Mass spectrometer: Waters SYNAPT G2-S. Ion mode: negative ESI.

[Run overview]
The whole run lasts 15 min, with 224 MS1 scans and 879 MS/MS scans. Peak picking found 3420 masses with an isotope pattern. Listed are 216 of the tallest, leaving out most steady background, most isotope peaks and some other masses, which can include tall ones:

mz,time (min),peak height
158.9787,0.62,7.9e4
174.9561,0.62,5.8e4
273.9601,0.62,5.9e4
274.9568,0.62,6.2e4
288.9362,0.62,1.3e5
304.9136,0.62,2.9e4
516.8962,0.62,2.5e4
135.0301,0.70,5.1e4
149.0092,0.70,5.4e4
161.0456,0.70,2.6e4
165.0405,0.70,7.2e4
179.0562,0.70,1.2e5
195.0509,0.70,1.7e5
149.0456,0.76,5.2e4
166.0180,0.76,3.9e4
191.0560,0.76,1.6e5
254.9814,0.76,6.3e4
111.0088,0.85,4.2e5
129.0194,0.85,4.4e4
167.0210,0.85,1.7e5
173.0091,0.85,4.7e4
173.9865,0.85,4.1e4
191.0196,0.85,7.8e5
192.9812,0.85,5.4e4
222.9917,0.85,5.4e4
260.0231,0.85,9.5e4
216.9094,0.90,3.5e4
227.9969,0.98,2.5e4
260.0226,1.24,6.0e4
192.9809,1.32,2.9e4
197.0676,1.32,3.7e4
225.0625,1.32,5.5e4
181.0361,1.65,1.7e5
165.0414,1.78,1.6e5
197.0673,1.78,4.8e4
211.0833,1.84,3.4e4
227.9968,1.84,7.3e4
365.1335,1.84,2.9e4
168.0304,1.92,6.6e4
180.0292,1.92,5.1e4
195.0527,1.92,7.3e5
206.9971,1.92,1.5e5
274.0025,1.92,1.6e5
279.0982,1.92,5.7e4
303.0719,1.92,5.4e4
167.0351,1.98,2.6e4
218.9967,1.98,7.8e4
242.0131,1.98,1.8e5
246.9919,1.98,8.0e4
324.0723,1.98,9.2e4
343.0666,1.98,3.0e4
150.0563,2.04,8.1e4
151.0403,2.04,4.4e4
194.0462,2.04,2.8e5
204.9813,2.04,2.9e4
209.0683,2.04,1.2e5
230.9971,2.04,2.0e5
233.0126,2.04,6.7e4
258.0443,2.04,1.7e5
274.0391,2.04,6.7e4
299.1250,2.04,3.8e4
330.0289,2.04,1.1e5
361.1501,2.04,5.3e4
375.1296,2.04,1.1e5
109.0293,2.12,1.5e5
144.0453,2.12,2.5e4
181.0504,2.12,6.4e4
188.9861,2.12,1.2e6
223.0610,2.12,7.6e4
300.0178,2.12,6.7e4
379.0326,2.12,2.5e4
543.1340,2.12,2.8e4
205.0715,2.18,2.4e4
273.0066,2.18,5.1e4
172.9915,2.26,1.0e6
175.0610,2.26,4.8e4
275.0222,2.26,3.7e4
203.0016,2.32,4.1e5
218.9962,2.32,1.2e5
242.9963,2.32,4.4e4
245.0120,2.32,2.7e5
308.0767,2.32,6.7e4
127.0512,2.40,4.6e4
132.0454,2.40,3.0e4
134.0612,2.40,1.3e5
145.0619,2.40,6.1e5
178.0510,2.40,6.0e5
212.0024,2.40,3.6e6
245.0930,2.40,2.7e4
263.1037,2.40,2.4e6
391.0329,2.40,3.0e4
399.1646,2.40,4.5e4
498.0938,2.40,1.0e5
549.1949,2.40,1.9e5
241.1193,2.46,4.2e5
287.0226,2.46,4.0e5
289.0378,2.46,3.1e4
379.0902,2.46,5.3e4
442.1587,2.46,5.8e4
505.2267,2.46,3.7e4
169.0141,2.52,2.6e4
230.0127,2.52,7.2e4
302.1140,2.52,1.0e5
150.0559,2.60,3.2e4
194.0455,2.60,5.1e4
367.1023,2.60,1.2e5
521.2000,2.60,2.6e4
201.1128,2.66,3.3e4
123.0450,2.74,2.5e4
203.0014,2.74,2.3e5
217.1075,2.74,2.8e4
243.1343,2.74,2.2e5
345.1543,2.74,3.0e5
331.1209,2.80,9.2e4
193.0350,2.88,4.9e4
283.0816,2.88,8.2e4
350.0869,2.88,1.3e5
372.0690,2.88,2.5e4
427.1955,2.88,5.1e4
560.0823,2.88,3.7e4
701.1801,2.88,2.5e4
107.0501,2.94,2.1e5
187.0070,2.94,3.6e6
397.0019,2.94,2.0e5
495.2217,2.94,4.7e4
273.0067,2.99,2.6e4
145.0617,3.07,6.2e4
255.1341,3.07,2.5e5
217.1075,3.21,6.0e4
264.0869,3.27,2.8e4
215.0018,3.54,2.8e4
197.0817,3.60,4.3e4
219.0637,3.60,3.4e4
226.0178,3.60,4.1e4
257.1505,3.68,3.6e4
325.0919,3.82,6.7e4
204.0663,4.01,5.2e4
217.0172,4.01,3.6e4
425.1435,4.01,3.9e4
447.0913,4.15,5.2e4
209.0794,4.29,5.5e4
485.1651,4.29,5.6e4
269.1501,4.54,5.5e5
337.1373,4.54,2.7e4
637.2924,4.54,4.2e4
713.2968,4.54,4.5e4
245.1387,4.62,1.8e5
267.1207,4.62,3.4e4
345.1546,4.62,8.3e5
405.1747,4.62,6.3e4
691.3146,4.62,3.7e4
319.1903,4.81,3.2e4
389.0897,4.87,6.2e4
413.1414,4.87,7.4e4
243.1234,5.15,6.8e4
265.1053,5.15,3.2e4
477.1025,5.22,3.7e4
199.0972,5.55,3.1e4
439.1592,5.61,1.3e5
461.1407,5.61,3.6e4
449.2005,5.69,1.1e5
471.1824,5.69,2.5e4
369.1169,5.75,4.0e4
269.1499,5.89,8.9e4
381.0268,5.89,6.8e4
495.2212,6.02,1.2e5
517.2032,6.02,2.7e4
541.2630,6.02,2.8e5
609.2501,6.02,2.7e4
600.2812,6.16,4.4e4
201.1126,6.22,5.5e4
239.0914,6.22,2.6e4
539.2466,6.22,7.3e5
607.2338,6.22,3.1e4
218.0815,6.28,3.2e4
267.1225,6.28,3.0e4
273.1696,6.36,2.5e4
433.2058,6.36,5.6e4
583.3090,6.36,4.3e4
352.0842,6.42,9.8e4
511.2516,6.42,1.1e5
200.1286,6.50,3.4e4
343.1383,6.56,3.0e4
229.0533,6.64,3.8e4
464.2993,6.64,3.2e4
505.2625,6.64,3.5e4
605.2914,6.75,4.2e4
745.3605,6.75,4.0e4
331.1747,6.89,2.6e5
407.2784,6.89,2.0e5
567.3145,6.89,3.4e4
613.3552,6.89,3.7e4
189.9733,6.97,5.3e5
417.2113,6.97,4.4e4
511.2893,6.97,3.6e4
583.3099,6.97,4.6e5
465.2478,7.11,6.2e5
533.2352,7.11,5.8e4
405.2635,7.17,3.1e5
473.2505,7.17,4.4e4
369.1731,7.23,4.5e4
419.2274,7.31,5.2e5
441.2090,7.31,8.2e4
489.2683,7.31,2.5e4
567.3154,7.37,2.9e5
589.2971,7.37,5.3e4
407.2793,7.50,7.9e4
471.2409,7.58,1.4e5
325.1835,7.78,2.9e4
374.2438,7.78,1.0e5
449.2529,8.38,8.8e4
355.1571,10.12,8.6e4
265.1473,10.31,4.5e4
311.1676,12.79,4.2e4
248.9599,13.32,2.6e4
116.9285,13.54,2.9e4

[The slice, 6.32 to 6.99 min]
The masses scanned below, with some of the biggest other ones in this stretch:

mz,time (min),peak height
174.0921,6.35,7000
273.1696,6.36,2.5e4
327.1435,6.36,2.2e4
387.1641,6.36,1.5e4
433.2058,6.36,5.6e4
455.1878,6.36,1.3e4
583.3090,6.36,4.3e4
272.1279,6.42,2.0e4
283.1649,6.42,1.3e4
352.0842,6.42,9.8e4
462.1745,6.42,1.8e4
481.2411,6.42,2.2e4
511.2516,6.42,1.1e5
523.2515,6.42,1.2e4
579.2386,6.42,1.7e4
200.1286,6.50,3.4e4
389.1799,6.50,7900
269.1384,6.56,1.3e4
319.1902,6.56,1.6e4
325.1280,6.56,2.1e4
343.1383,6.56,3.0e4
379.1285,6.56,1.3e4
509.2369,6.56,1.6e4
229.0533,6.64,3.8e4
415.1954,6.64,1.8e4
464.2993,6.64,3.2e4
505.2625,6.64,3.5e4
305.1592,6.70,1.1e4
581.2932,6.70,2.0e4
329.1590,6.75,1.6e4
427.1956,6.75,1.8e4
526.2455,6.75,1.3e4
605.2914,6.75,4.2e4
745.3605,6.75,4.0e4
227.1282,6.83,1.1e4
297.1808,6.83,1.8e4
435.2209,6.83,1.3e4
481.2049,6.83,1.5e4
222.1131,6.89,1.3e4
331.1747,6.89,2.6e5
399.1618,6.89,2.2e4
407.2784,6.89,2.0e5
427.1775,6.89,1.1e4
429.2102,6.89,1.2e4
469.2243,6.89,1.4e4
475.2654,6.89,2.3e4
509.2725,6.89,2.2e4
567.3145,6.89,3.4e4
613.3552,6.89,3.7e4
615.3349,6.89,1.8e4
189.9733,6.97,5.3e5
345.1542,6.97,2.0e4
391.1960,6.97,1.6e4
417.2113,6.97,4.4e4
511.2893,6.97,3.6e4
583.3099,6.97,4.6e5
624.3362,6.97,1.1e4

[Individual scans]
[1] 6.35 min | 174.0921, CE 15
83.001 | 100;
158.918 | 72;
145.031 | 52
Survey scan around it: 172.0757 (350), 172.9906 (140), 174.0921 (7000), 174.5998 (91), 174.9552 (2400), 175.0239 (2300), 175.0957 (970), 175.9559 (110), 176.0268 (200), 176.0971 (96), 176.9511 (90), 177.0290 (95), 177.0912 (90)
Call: Composition C11H12NO-; not identified further. A better scan would help confirm this. Much of the strong signal is not assigned to this ion.

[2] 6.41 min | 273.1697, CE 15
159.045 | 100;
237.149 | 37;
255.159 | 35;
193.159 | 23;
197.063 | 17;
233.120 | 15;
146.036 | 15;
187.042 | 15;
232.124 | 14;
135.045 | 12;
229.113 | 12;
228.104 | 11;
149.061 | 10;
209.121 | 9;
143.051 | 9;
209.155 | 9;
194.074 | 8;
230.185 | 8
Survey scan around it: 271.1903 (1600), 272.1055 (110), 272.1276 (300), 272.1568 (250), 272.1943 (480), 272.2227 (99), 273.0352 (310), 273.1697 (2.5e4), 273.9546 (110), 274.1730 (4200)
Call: Precursor loses H2O to 255.159, 2 H2O to 237.149.

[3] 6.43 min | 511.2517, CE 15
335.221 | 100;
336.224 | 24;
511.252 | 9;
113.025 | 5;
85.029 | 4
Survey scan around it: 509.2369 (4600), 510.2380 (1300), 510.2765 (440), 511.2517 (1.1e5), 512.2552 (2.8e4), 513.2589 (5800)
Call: C26H39O10-; most likely C26H40O10 as [M-H]-. No structure assigned. (p = 0.98).
Peak formulas, by exact mass: 511.252 C26H39O10- precursor; 335.221 C20H31O4-; 113.025 C5H5O3-; 85.029 C4H5O2-

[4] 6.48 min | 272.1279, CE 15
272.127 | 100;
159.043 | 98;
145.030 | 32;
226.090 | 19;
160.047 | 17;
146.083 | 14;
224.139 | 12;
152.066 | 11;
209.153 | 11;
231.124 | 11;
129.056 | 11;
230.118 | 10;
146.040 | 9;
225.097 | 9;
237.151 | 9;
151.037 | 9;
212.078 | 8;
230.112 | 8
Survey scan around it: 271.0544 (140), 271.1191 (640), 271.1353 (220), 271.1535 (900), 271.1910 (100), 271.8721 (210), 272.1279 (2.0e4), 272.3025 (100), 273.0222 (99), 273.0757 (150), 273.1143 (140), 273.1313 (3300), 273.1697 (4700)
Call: Composition C16H18NO3-; not identified further. A better scan would help confirm this.

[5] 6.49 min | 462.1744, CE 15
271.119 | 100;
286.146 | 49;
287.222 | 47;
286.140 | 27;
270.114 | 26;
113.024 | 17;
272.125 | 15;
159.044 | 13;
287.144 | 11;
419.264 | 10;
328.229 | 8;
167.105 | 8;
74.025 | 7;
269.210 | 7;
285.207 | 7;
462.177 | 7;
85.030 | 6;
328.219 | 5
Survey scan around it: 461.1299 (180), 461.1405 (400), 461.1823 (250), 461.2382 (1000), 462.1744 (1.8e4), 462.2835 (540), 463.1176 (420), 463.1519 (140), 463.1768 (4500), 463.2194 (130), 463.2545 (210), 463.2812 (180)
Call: No confident match or formula.

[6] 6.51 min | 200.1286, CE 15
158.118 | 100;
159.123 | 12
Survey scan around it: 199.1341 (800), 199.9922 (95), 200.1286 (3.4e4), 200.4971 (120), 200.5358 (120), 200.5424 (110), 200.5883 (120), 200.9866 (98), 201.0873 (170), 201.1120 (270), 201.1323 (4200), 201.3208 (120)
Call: C10H18NO3-; most likely C10H19NO3 as [M-H]-. No structure assigned. A better scan would help confirm this. (p = 0.78).
Peak formulas, by exact mass: 158.118 C8H16NO2- loss of C2H2O
Structure candidates for C10H19NO3 [M-H]-, most likely first: N-Acetylaminooctanoic acid, CCCCCCC(NC(C)=O)C(=O)O, p=0.21; 2-acetamido-6-methylheptanoic acid, CC(=O)NC(CCCC(C)C)C(=O)O, p=0.08; none of these, p=0.71

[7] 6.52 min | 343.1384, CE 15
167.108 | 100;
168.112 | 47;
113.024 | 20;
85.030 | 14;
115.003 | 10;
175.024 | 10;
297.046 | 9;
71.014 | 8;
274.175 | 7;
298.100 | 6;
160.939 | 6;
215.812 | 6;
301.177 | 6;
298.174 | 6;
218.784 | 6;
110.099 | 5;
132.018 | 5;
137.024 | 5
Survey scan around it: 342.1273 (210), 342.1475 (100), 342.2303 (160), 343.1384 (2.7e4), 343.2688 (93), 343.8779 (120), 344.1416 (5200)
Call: C16H23O8-; most likely C16H24O8 as [M-H]-. No structure assigned. A better scan would help confirm this. (p = 0.93).
Peak formulas, by exact mass: 175.024 C6H7O6-; 167.108 C10H15O2-; 137.024 C7H5O3-; 115.003 C4H3O4-; 113.024 C5H5O3-; 85.030 C4H5O2-; 71.014 C3H3O2-

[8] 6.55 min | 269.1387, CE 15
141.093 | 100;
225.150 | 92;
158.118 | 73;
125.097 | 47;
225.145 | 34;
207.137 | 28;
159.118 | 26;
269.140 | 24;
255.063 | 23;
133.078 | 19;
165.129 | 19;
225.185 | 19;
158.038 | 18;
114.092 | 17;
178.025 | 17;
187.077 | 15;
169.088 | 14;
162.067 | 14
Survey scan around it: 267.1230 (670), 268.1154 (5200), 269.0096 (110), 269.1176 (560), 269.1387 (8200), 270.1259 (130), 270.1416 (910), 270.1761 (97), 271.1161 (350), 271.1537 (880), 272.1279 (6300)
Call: Tentative composition C14H21O5-. (p = 0.57).
Peak formulas, by exact mass: 269.140 C14H21O5- precursor; 225.150 C13H21O3- loss of CO2; 187.077 C12H11O2-; 169.088 C9H13O3-; 165.129 C11H17O-; 159.118 C12H15-; 141.093 C8H13O2-; 125.097 C8H13O-

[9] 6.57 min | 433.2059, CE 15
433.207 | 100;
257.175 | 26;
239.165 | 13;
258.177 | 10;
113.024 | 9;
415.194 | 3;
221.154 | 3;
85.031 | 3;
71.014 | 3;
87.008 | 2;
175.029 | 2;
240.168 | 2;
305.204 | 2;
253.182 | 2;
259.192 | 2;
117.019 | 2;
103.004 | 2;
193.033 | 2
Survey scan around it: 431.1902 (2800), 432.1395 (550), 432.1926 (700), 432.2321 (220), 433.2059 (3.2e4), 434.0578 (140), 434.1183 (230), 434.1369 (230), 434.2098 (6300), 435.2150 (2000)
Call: C20H33O10-; most likely C20H34O10 as [M-H]-. No structure assigned. (p = 0.87).
Peak formulas, by exact mass: 433.207 C20H33O10- precursor; 259.192 C14H27O4-; 257.175 C14H25O4-; 253.182 C15H25O3-; 239.165 C14H23O3-; 221.154 C14H21O2-; 117.019 C4H5O4-; 113.024 C5H5O3-; 103.004 C3H3O4-; 87.008 C3H3O3-; 85.031 C4H5O2-; 71.014 C3H3O2-

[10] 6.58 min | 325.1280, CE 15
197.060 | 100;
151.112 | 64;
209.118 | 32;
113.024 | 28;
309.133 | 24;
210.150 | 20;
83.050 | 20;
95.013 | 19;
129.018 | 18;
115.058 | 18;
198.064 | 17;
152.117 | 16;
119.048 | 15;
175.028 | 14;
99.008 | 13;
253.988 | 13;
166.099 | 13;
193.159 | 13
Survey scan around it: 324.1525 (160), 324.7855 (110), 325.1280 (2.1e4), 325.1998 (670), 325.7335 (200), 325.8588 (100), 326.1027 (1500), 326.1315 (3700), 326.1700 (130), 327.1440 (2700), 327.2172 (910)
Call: Tentative composition C16H21O7-. A better scan would help confirm this. (p = 0.76).
Peak formulas, by exact mass: 209.118 C12H17O3-; 197.060 C13H9O2-; 193.159 C13H21O-; 151.112 C10H15O-; 129.018 C5H5O4-; 113.024 C5H5O3-; 99.008 C4H3O3-; 95.013 C5H3O2-; 83.050 C5H7O-
Structure candidates for C16H22O7 [M-H]-, most likely first: Cc1ccc(C(C)C)c(OC2OC(C(=O)O)C(O)C(O)C2O)c1, p=0.09; 6-(4-butylphenoxy)-3,4,5-trihydroxyoxane-2-carboxylic acid, CCCCc1ccc(OC2OC(C(=O)O)C(O)C(O)C2O)cc1, p=0.05; none of these, p=0.86

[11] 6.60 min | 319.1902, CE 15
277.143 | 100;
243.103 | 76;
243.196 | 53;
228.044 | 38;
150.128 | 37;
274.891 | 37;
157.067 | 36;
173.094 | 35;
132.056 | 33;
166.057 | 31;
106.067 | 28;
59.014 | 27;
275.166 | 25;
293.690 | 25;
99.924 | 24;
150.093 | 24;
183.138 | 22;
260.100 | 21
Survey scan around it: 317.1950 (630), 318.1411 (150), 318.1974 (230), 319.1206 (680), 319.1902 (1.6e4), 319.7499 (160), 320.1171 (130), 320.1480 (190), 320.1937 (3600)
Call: Composition C19H27O4-; not identified further. A better scan would help confirm this. Much of the strong signal is not assigned to this ion.

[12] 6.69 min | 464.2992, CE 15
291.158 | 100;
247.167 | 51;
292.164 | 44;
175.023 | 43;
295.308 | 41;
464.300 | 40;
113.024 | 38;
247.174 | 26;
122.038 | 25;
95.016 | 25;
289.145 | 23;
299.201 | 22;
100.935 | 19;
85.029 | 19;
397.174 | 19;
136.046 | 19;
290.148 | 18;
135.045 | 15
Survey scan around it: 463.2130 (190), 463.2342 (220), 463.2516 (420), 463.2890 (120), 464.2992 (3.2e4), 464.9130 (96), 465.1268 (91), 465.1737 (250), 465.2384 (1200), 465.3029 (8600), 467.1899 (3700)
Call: Composition C26H42NO6-; not identified further. A better scan would help confirm this.

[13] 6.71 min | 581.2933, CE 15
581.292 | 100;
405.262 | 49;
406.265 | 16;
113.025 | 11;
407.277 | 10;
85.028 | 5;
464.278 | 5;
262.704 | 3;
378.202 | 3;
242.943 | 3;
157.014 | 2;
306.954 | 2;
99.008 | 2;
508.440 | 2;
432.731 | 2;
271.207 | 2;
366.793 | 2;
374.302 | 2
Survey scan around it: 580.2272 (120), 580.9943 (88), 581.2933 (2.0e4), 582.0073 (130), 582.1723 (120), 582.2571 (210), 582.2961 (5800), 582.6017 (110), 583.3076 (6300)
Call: C30H45O11-; most likely C30H46O11 as [M-H]-. No structure assigned. A better scan would help confirm this. (p = 0.76).
Peak formulas, by exact mass: 581.292 C30H45O11- precursor; 405.262 C24H37O5-; 157.014 C6H5O5-; 113.025 C5H5O3-; 99.008 C4H3O3-; 85.028 C4H5O2-

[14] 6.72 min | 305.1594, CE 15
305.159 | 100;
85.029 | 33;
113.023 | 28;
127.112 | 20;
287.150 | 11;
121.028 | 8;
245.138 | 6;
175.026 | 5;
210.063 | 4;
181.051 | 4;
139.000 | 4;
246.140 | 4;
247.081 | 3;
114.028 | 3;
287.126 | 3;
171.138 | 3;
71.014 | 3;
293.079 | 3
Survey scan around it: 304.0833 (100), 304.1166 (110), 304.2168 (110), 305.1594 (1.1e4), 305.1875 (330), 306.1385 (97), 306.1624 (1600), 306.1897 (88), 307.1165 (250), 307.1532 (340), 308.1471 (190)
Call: Tentative composition C14H25O7-. (p = 0.57).
Peak formulas, by exact mass: 305.159 C14H25O7- precursor; 287.150 C14H23O6- loss of H2O; 247.081 C10H15O7- loss of C4H10; 245.138 C12H21O5- loss of C2H4O2; 175.026 C6H7O6-; 171.138 C10H19O2-; 127.112 C8H15O-; 121.028 C7H5O2-; 113.023 C5H5O3-; 85.029 C4H5O2-; 71.014 C3H3O2-

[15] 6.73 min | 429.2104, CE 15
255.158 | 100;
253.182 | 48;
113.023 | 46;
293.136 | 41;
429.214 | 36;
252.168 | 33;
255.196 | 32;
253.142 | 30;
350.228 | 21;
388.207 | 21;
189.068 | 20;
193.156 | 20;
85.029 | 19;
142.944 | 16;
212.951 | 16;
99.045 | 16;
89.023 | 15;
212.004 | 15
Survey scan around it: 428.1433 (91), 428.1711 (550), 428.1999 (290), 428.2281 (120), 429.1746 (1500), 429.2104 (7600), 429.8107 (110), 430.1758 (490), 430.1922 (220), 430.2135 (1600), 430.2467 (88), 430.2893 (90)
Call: Tentative composition C21H33O9-. A better scan would help confirm this.

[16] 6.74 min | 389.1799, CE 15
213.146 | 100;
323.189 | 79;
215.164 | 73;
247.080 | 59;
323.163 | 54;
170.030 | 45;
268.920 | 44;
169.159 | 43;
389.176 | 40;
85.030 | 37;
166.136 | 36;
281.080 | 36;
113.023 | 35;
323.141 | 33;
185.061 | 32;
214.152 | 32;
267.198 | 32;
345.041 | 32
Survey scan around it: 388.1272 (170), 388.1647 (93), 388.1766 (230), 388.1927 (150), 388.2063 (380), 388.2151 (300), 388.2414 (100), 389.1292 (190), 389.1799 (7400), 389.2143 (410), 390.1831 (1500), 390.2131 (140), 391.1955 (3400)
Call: Precursor loses C6H8O6 to 213.146.

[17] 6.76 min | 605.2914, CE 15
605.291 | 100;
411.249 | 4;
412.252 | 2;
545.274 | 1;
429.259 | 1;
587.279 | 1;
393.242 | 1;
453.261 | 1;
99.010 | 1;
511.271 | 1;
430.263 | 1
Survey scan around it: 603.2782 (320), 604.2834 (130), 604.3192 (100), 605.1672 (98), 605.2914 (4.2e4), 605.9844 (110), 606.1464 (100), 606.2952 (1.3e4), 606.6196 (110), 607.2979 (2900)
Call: C30H46NaO11-; most likely C30H48O11 as [M+Na-2H]-. No structure assigned. This ion alone may not settle the call. (p = 0.81).
Peak formulas, by exact mass: 605.291 C30H46NaO11- precursor; 545.274 C28H42NaO9- loss of C2H4O2; 453.261 C26H38NaO5-; 429.259 C24H38NaO5-; 411.249 C24H36NaO4-; 393.242 C24H34NaO3-; 99.010 C4H3O3-

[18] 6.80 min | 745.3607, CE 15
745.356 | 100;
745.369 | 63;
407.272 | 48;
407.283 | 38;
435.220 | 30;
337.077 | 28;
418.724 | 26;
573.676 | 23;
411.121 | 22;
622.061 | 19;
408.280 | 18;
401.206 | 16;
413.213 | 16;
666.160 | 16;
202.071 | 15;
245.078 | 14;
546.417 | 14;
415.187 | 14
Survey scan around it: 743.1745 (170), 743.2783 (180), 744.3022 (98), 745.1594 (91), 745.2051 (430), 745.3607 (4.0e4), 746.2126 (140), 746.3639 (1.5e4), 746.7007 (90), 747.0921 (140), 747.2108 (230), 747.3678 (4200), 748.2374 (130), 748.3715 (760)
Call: Composition C36H57O16-; not identified further. A better scan would help confirm this.

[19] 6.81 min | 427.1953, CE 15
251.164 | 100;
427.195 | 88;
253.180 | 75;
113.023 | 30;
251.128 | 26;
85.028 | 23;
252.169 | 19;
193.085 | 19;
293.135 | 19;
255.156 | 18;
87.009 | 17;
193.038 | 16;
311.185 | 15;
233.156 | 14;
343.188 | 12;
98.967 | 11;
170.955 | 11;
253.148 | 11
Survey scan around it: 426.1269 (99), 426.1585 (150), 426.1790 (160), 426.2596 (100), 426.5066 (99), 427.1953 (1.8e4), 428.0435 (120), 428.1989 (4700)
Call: Tentative composition C21H31O9-. A better scan would help confirm this. (p = 0.69).
Peak formulas, by exact mass: 427.195 C21H31O9- precursor; 311.185 C17H27O5-; 253.180 C15H25O3-; 251.164 C15H23O3-; 251.128 C14H19O4-; 233.156 C15H21O2-; 113.023 C5H5O3-; 87.009 C3H3O3-; 85.028 C4H5O2-

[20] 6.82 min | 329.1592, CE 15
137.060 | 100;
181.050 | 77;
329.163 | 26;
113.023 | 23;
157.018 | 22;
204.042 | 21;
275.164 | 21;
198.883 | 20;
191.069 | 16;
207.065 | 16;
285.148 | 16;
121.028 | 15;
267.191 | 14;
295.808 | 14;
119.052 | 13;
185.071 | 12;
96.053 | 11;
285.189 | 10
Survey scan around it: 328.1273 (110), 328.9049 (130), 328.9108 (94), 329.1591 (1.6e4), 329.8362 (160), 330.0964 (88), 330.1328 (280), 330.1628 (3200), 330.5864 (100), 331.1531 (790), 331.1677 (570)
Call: Tentative composition C16H25O7-. A better scan would help confirm this.

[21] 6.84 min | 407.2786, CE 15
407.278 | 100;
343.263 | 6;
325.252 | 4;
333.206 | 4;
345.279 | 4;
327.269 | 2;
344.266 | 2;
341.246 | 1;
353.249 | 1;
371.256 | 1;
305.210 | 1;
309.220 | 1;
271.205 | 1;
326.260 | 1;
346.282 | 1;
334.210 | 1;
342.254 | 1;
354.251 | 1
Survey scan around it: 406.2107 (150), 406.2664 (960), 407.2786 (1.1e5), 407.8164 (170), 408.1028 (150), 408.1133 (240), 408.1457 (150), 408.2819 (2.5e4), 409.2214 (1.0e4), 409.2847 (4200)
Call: Composition C24H39O5-; not identified further. (p = 0.98). Class: Steroids and steroid derivatives.
Peak formulas, by exact mass: 407.278 C24H39O5- precursor; 371.256 C24H35O3- loss of 2 H2O; 353.249 C24H33O2- loss of 3 H2O; 345.279 C23H37O2- loss of CH2O3; 343.263 C23H35O2- loss of CH2O2 + H2O; 341.246 C23H33O2-; 333.206 C20H29O4- loss of C4H10O; 327.269 C23H35O- loss of CH4O4; 325.252 C23H33O-; 309.220 C22H29O-; 305.210 C19H29O3-; 271.205 C19H27O-

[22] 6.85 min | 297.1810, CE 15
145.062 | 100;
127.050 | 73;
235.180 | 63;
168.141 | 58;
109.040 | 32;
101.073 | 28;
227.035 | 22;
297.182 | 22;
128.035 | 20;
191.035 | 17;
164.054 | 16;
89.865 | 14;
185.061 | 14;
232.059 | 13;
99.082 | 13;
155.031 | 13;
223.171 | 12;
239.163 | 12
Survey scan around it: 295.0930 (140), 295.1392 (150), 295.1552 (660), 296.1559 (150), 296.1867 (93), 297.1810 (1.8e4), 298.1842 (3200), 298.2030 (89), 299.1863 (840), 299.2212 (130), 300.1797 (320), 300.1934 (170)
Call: Tentative composition C15H25N2O4-. (p = 0.54). Class: Carboxylic acids and derivatives.
Peak formulas, by exact mass: 297.182 C15H25N2O4- precursor; 235.180 C14H23N2O- loss of CH2O3; 223.171 C14H23O2- loss of CH2N2O2; 168.141 C10H18NO-; 145.062 C5H9N2O3-; 128.035 C5H6NO3-; 127.050 C5H7N2O2-; 109.040 C5H5N2O-; 101.073 C4H9N2O-; 99.082 C6H11O-

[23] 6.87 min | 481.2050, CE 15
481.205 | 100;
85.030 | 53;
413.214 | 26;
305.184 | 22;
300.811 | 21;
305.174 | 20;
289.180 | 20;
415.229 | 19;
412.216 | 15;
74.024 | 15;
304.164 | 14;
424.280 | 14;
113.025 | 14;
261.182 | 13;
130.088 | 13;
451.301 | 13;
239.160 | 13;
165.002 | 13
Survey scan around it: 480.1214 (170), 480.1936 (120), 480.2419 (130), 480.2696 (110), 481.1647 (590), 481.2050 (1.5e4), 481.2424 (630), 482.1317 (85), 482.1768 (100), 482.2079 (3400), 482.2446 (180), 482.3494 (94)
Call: Tentative composition C24H33O10-. A better scan would help confirm this. Much of the strong signal is not assigned to this ion.

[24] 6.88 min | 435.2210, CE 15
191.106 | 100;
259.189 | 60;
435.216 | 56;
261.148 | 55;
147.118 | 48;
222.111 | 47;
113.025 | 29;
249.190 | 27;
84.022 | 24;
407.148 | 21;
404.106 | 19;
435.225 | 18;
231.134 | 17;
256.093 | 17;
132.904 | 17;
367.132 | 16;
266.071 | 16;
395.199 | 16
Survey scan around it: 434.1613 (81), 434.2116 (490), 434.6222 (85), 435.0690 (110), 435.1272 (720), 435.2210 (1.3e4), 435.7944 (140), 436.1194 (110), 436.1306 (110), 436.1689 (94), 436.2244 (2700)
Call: Precursor loses C6H8O6 to 259.189.

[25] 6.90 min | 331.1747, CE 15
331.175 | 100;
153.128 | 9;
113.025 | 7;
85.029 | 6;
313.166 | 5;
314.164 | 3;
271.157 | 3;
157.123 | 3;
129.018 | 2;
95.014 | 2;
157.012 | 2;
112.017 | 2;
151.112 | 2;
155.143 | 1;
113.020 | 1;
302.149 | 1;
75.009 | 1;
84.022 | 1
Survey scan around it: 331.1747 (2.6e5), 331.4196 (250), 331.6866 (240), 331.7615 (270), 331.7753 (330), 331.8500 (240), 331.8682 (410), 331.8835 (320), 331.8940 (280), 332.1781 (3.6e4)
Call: Tentative composition C16H27O7-. A better scan would help confirm this. (p = 0.77).
Peak formulas, by exact mass: 331.175 C16H27O7- precursor; 313.166 C16H25O6- loss of H2O; 271.157 C14H23O5- loss of C2H4O2; 157.123 C9H17O2-; 155.143 C10H19O-; 153.128 C10H17O-; 151.112 C10H15O-; 129.018 C5H5O4-; 113.025 C5H5O3-; 95.014 C5H3O2-; 85.029 C4H5O2-; 75.009 C2H3O3-

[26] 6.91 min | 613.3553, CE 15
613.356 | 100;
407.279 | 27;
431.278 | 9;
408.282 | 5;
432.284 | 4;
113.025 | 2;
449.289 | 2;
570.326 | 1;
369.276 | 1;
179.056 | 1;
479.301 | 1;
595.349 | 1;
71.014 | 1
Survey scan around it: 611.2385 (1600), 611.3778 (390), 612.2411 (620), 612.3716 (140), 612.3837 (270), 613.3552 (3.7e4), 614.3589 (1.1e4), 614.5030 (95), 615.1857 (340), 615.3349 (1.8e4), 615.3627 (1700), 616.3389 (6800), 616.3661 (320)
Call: No confident match or formula.

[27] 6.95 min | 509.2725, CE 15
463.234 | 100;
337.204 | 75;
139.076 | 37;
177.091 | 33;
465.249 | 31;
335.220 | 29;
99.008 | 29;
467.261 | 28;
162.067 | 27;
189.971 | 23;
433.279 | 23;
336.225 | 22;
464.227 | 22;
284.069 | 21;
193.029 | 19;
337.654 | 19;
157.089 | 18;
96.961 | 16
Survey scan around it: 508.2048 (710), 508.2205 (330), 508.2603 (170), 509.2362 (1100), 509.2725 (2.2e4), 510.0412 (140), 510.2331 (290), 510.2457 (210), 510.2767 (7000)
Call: Precursor loses C2H2O to 467.261, C2H6O to 463.234.

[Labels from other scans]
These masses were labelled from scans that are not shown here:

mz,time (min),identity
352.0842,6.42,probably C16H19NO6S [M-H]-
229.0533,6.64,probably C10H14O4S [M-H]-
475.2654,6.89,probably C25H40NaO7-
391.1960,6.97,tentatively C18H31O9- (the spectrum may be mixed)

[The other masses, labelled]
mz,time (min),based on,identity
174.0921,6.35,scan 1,probably C11H12NO- (the spectrum may be mixed)
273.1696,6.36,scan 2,not assigned
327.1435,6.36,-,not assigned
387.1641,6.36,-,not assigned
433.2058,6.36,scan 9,probably C20H34O10 [M-H]-
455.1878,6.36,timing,probably [M+Na-2H]- of the molecule that gives 433.2058 (C20H34O10)
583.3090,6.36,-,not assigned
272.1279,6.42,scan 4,probably C16H18NO3-
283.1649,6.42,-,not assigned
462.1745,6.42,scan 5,not assigned
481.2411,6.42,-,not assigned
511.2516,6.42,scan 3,probably C26H40O10 [M-H]-
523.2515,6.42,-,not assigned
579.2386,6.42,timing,probably [M-H+HCOONa]- of the molecule that gives 511.2516 (C26H40O10)
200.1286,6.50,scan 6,probably C10H19NO3 [M-H]-
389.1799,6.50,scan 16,not assigned
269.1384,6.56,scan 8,tentatively C14H21O5-
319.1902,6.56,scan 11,probably C19H27O4- (the spectrum may be mixed)
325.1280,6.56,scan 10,tentatively C16H21O7-
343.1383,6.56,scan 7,probably C16H24O8 [M-H]-
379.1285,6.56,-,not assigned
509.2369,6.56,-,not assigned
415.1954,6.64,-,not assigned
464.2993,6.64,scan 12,probably C26H42NO6-
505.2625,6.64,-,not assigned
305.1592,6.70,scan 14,tentatively C14H25O7-
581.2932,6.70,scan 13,probably C30H46O11 [M-H]-
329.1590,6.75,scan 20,tentatively C16H25O7-
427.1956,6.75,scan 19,tentatively C21H31O9-
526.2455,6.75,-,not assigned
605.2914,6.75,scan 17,probably C30H48O11 [M+Na-2H]-
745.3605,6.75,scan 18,probably C36H57O16-
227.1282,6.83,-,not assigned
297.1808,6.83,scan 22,tentatively C15H25N2O4-
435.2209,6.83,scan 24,not assigned
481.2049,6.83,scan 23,tentatively C24H33O10- (the spectrum may be mixed)
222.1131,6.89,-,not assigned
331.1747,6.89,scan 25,tentatively C16H27O7-
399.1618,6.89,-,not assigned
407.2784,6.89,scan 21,C24H39O5-
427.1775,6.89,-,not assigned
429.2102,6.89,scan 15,tentatively C21H33O9-
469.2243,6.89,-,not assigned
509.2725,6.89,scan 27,not assigned
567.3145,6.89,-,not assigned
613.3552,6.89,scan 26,not assigned
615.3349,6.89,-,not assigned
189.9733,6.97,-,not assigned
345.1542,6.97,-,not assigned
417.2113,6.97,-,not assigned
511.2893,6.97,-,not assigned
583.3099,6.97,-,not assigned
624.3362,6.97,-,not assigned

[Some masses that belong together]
- At 6.36 min, 2 masses probably come from one molecule, C20H34O10: 433.2058 [M-H]- and 455.1878 [M+Na-2H]-.
- At 6.42 min, 2 masses probably come from one molecule, C26H40O10: 511.2516 [M-H]- and 579.2386 [M-H+HCOONa]-.